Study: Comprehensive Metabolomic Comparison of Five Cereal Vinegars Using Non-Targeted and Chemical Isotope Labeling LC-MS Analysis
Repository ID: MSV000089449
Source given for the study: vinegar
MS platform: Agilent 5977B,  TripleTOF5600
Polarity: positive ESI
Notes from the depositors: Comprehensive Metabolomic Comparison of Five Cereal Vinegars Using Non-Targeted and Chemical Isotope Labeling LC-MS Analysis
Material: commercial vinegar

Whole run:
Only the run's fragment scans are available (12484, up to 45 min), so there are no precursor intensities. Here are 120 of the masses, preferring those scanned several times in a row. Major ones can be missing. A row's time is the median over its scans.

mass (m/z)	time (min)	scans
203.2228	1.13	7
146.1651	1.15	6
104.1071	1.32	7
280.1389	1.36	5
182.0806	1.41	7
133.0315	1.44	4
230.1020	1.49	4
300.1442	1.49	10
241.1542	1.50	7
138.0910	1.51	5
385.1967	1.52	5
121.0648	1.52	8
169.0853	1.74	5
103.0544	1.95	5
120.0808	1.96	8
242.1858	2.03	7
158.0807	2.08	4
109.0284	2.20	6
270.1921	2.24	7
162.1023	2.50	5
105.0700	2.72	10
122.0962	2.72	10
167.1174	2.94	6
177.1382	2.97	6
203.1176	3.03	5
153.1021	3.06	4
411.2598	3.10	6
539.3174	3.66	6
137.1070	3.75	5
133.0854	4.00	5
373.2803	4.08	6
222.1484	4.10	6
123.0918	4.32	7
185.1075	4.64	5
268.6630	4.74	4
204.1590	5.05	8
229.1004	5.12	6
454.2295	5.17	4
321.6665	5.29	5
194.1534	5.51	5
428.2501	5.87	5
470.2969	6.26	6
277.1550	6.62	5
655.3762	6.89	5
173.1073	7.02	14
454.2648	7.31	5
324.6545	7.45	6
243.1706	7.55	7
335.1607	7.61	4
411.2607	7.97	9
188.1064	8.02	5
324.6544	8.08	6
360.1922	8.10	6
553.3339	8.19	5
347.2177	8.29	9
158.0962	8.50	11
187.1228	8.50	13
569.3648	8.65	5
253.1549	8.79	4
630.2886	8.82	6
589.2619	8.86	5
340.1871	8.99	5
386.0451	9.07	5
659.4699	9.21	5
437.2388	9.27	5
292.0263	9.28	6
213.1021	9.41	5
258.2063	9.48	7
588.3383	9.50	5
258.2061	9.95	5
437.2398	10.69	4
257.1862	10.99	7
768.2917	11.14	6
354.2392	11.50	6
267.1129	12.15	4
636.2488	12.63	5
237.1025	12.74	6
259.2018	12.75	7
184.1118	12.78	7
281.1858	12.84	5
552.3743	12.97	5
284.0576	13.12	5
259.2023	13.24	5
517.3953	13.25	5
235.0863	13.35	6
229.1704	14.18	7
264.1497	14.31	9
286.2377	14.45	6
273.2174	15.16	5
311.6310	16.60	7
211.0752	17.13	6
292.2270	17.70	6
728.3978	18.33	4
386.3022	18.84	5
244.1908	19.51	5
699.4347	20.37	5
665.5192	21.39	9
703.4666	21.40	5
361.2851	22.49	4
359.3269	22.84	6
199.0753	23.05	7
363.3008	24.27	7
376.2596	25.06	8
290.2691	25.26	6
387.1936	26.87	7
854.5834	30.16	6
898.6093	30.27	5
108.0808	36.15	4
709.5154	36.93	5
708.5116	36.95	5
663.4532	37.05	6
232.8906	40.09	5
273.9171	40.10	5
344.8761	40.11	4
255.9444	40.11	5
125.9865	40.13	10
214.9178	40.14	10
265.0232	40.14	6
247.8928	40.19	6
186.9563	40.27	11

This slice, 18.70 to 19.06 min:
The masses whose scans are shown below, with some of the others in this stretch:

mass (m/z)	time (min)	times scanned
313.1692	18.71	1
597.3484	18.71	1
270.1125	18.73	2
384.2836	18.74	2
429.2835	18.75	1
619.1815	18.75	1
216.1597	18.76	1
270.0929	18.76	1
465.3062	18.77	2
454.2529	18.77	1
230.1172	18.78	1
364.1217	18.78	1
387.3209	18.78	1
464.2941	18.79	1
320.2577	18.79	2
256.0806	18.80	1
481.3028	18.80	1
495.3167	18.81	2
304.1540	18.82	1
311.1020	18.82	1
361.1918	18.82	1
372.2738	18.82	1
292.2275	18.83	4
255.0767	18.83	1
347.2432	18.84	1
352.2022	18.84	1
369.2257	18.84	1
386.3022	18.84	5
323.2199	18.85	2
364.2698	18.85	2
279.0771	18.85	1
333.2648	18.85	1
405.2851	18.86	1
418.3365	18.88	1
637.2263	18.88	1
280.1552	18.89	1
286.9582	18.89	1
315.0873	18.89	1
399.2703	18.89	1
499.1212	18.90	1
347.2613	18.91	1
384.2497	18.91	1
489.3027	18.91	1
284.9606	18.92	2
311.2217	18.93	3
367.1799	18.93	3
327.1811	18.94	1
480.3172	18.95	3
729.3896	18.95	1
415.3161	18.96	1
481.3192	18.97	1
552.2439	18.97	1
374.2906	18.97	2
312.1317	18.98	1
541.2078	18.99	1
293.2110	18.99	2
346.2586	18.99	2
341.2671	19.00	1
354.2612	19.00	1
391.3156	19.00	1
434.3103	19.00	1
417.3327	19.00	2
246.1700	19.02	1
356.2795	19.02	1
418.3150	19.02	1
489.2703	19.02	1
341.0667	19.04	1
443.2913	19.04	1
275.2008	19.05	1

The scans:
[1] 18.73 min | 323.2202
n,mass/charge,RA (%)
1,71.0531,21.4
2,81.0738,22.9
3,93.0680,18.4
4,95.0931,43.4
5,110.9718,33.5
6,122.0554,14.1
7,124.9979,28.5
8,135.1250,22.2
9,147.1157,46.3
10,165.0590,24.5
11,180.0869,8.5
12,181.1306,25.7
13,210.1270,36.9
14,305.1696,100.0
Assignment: Tentative composition C19H31O4+. The call may need more than this one scan.

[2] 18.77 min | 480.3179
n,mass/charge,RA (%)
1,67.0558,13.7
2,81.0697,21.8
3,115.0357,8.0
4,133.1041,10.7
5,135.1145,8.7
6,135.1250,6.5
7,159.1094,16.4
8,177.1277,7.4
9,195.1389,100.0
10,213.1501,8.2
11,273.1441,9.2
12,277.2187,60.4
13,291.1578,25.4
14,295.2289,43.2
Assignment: By mass alone: 81.0697 C6H9+.

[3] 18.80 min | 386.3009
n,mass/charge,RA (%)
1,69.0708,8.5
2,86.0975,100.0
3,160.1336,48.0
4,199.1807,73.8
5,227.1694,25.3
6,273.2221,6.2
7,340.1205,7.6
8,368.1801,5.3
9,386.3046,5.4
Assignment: Ion C20H40N3O4+, likely [M+H]+ of C20H39N3O4; structure open. Estimated probability 0.98. Class: Polypeptides.
Fragment ions:
- 386.3046: precursor
- 273.2221: C19H29O+
- 199.1807: C11H23N2O+
- 160.1336: C8H18NO2+
- 86.0975: C5H12N+
- 69.0708: C5H9+

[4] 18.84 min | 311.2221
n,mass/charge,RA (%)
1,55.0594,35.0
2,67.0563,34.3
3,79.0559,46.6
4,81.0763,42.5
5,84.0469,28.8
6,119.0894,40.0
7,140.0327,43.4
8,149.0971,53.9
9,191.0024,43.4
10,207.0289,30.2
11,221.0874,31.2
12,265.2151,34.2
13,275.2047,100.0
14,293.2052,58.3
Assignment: Ion C18H31O4+, likely [M+H]+ of C18H30O4; structure open. Much of the strong signal is not assigned to this ion.

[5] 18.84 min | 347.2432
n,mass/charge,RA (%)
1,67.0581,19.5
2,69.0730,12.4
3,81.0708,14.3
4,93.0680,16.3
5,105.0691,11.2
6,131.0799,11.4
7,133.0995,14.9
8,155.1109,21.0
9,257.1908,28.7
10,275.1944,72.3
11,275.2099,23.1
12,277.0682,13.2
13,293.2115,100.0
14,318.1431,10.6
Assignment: Ion C18H35O6+, likely [M+H]+ of C18H34O6; structure open. Much of the strong signal is not assigned to this ion.

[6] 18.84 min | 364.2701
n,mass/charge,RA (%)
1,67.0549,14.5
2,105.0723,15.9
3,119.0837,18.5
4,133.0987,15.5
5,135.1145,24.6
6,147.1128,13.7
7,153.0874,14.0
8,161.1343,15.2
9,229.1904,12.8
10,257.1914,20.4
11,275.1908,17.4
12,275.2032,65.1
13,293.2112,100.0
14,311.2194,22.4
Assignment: Tentative composition C18H38NO6+. Another ion of the same compound would help confirm this.

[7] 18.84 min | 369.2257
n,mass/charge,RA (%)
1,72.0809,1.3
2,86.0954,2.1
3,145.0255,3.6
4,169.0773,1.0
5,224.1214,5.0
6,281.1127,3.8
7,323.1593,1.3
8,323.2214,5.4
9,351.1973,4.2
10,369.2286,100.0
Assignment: Mass differences fit CH2O2 to 323.2214. By mass alone: 86.0954 C5H12N+, 72.0809 C4H10N+. Possible markers: 86.0954 (leucine or isoleucine immonium).

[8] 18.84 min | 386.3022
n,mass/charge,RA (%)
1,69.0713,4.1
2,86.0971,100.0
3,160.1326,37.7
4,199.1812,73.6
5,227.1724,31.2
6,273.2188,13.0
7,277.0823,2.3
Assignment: Ion C20H40N3O4+, likely [M+H]+ of C20H39N3O4; structure open. Estimated probability 0.98. Class: Polypeptides.
Fragment ions:
- 273.2188: C14H29N2O3+
- 199.1812: C11H23N2O+
- 160.1326: C8H18NO2+
- 86.0971: C5H12N+

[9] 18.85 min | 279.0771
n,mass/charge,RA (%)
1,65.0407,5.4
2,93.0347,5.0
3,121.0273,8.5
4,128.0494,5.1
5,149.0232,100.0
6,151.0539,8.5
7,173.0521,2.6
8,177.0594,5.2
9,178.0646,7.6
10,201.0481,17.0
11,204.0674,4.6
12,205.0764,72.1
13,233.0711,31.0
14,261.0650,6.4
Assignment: Mass differences fit CH2O2 to 233.0711, C2H2O3 to 205.0764. By mass alone: 128.0494 C9H6N+, 93.0347 C6H5O+.

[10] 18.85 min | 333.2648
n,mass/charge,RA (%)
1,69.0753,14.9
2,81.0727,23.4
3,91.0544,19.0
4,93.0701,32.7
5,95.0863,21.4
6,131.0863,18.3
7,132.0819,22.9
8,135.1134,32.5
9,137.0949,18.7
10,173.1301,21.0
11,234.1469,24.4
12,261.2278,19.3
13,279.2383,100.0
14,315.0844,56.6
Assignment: By mass alone: 132.0819 C9H10N+, 131.0863 C10H11+, 95.0863 C7H11+, 93.0701 C7H9+, 91.0544 C7H7+. Possible markers: 91.0544 (benzyl or tropylium).

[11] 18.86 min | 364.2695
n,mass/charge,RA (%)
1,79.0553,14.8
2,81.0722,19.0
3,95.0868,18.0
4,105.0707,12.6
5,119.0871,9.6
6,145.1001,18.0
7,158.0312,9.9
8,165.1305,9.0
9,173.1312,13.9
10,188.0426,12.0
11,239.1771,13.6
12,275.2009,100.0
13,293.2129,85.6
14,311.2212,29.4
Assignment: Ion C18H38NO6+, likely [M+NH4]+ of C18H34O6; structure open. Estimated probability 0.92. Class: Fatty Acyls.
Fragment ions:
- 311.2212: C18H31O4+ (loss of 2 H2O + NH3)
- 293.2129: C18H29O3+
- 275.2009: C18H27O2+
- 173.1312: C13H17+
- 145.1001: C11H13+
- 105.0707: C8H9+
- 95.0868: C7H11+
- 79.0553: C6H7+

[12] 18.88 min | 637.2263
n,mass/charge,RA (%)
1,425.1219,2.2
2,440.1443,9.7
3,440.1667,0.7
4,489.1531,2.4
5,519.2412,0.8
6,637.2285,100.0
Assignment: Ion C32H38NaO12+, likely [M+Na]+ of C32H38O12; structure open. Estimated probability 0.71. Class: Furanoid lignans.
Ranked candidates for C32H38O12 [M+Na]+:
- buddlenol C, COc1cc(C(O)C(CO)Oc2c(OC)cc(C3OCC4C(c5cc(OC)c(O)c(OC)c5)OCC34)cc2OC)ccc1O, p=0.26
- COc1cc(C(O)C(CO)Oc2c(OC)cc(C3OC(c4cc(OC)c(O)c(OC)c4)C4COCC34)cc2OC)ccc1O, p=0.12
- COc1ccc(C(O)C(CO)Oc2c(OC)cc(C3OCC4C(c5cc(OC)c(O)c(OC)c5)OCC34)cc2OC)cc1O, p=0.09
- COc1cc(C2OCC3C(c4cc(OC)c(OC(CO)C(O)c5cccc(O)c5OC)c(OC)c4)OCC23)cc(OC)c1O, p=0.09
- something else, p=0.44
Fragment ions:
- 637.2285: precursor
- 519.2412: C31H35O7+
- 489.1531: C26H26NaO8+

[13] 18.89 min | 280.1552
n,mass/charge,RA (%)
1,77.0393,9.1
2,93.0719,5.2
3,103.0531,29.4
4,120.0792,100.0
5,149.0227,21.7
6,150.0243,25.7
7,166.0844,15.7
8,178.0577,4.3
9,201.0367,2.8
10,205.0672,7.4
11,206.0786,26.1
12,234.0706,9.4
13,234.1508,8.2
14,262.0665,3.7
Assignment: Formula candidates: C15H22NO4+ 0.64. If right, neutral C15H21NO4, [M+H]+. If C15H22NO4+: fragments: 149.0227 C8H5O3+, 103.0531 C8H7+, 77.0393 C6H5+.

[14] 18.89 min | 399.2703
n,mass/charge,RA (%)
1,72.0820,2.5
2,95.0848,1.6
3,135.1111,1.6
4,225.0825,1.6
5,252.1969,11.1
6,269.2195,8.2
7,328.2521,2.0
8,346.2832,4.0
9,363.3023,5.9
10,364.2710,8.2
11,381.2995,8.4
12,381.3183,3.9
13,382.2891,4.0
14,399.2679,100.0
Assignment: By mass alone: 72.0820 C4H10N+.

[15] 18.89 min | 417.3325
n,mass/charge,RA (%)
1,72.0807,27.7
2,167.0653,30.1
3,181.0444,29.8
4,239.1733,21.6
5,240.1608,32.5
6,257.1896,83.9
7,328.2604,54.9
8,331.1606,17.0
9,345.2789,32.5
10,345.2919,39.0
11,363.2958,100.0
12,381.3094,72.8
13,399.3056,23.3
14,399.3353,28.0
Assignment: Formula candidates: C22H45N2O5+ 0.44. By mass alone: 72.0807 C4H10N+.

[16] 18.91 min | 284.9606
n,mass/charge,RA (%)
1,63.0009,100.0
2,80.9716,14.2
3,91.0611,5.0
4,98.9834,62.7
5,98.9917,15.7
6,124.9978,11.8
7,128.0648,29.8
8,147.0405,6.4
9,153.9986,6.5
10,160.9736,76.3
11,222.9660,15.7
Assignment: Tentative composition C6H13Cl3O4P+. The call may need more than this one scan. Much of the strong signal is not assigned to this ion.

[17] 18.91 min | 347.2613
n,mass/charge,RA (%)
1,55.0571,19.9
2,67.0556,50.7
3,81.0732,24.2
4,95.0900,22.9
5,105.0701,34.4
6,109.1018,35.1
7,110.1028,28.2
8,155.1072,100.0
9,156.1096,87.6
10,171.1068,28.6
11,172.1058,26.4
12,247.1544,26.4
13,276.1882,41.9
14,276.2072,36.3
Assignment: By mass alone: 109.1018 C8H13+, 105.0701 C8H9+.

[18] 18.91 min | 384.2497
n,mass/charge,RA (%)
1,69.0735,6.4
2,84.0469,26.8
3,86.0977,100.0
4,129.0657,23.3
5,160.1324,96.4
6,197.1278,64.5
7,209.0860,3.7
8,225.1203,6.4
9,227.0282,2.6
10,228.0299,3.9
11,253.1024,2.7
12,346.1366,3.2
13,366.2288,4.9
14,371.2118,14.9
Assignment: Tentative composition C19H34N3O5+. Estimated probability 0.87.
Fragment ions:
- 197.1278: C10H17N2O2+
- 160.1324: C8H18NO2+
- 129.0657: C5H9N2O2+
- 86.0977: C5H12N+

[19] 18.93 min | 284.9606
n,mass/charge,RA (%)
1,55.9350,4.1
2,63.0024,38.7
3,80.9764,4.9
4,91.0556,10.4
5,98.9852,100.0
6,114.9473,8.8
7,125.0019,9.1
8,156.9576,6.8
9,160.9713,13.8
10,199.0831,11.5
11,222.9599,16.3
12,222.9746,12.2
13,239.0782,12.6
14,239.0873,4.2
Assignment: Tentative composition C6H13Cl3O4P+. The call may need more than this one scan.

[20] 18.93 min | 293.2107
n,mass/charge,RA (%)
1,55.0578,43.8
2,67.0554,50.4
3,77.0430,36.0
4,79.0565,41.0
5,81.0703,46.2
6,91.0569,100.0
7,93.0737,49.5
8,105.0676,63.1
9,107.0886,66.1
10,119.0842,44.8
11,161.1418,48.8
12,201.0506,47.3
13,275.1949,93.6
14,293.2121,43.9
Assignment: The ion is C18H29O3+. Much of the strong signal is not assigned to this ion.

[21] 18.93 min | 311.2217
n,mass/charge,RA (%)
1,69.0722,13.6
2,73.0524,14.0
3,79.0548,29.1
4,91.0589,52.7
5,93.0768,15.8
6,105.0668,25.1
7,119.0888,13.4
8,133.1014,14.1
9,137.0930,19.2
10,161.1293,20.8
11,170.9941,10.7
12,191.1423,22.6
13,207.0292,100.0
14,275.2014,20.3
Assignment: The ion is C18H31O4+. This scan alone may not settle the call. Much of the strong signal is not assigned to this ion.

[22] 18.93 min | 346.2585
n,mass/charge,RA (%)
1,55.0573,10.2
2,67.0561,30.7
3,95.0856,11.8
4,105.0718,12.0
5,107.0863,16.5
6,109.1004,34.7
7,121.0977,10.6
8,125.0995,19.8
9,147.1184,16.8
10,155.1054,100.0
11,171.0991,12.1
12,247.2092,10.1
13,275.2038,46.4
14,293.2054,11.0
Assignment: The ion is C18H36NO5+. This scan alone may not settle the call.

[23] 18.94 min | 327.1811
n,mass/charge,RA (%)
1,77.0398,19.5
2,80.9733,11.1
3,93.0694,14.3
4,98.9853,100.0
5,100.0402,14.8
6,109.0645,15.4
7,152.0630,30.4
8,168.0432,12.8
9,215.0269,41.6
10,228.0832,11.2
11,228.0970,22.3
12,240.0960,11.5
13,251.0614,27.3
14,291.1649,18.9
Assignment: By mass alone: 100.0402 C4H6NO2+, 93.0694 C7H9+, 77.0398 C6H5+.

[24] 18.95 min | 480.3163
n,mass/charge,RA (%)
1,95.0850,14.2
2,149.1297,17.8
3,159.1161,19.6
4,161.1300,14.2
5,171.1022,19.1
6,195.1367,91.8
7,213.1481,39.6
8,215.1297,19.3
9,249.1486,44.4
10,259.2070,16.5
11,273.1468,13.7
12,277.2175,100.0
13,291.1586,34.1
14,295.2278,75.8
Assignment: Ion C23H46NO9+, likely [M+NH4]+ of C23H42O9; structure open.

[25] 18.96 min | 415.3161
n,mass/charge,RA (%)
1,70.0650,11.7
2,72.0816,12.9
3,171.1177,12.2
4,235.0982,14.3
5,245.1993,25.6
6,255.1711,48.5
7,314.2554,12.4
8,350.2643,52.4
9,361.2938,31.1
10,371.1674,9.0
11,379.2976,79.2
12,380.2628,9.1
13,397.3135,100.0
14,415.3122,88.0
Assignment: Mass differences fit 2 H2O to 379.2976. By mass alone: 171.1177 C13H15+, 72.0816 C4H10N+, 70.0650 C4H8N+.

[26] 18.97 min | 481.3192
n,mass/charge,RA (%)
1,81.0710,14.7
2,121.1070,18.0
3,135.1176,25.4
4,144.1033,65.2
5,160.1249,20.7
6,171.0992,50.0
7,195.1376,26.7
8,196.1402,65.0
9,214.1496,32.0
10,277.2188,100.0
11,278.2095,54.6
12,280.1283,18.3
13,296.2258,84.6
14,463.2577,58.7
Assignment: The ion is C23H46NO9+. What was isolated is the M+1 isotope of that ion.

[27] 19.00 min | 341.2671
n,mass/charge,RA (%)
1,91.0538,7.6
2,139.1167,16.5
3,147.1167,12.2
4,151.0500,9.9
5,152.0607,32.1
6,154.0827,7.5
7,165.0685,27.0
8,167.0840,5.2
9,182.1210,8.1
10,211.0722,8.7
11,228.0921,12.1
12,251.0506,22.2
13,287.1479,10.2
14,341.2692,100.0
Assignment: By mass alone: 91.0538 C7H7+. Possible markers: 91.0538 (benzyl or tropylium).

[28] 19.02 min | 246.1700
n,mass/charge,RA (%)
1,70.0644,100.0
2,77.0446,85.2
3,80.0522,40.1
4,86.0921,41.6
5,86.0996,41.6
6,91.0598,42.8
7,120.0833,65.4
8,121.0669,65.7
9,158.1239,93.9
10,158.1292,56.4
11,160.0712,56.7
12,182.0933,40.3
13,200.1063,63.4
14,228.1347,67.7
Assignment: Tentative composition C12H24NO4+. Much of the strong signal is not assigned to this ion.

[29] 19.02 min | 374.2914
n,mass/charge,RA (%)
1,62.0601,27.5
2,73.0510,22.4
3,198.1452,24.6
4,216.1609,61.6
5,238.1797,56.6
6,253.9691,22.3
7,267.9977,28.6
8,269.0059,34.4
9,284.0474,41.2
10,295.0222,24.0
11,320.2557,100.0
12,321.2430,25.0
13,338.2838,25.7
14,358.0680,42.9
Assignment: Tentative composition C20H40NO5+. The call may need more than this one scan.

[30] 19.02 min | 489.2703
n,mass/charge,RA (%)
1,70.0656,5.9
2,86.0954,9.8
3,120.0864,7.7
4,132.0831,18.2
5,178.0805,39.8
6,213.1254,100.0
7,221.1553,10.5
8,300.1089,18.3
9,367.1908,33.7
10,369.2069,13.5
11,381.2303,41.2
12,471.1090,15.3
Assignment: By mass alone: 86.0954 C5H12N+, 70.0656 C4H8N+.

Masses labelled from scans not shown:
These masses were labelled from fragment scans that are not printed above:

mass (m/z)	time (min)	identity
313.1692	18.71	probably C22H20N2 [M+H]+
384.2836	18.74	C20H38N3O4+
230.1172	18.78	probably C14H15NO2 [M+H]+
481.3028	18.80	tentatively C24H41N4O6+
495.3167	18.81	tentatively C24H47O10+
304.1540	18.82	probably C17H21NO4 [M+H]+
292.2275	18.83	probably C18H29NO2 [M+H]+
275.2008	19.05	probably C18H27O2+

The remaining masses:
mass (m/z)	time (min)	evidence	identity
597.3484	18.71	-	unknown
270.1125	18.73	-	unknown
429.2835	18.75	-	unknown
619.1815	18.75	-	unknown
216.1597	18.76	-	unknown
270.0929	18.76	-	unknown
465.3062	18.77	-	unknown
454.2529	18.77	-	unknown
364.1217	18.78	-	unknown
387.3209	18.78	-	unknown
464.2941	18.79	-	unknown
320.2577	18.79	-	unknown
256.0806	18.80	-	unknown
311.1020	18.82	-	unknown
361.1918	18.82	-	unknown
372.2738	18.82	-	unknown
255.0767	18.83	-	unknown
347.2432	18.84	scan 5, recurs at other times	probably C18H34O6 [M+H]+ (the spectrum may be mixed) (perhaps background, or a peak's tail)
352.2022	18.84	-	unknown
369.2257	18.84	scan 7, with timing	probably [M+Na]+ of the molecule that gives 364.2698 (C18H34O6)
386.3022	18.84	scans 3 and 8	probably C20H39N3O4 [M+H]+
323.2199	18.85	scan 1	tentatively C19H31O4+
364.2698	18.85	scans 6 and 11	probably C18H34O6 [M+NH4]+
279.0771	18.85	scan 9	unknown
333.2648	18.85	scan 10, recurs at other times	unknown (perhaps background, or a peak's tail)
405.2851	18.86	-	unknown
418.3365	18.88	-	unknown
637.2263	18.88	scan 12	probably C32H38O12 [M+Na]+
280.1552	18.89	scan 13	unknown
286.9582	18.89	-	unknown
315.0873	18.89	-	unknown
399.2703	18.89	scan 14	unknown
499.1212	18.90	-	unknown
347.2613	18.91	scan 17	unknown
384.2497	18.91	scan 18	tentatively C19H34N3O5+
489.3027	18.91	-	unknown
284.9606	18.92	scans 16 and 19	tentatively C6H13Cl3O4P+ (the spectrum may be mixed)
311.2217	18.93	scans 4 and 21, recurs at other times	probably C18H30O4 [M+H]+ (the spectrum may be mixed) (perhaps background, or a peak's tail)
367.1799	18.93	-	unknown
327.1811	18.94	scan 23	unknown
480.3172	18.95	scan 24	probably C23H42O9 [M+NH4]+
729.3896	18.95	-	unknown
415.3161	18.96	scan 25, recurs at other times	unknown (perhaps background, or a peak's tail)
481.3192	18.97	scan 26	perhaps an isotope peak of C23H46NO9+
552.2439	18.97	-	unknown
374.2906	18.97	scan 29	tentatively C20H40NO5+
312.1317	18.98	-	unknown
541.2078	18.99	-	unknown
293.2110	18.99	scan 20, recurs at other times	probably C18H29O3+ (the spectrum may be mixed) (perhaps background, or a peak's tail)
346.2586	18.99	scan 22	probably C18H36NO5+
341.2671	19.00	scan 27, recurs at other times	unknown (perhaps background, or a peak's tail)
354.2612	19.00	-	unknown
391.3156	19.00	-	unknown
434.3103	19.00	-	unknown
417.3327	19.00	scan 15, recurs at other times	unknown (perhaps background, or a peak's tail)
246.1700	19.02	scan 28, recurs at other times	tentatively C12H24NO4+ (the spectrum may be mixed) (perhaps background, or a peak's tail)
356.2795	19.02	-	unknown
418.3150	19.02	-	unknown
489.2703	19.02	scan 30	unknown
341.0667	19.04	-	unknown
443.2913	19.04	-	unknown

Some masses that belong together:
- At 18.85 min, 2 masses probably come from one molecule, C18H34O6: 364.2698 [M+NH4]+ and 369.2257 [M+Na]+.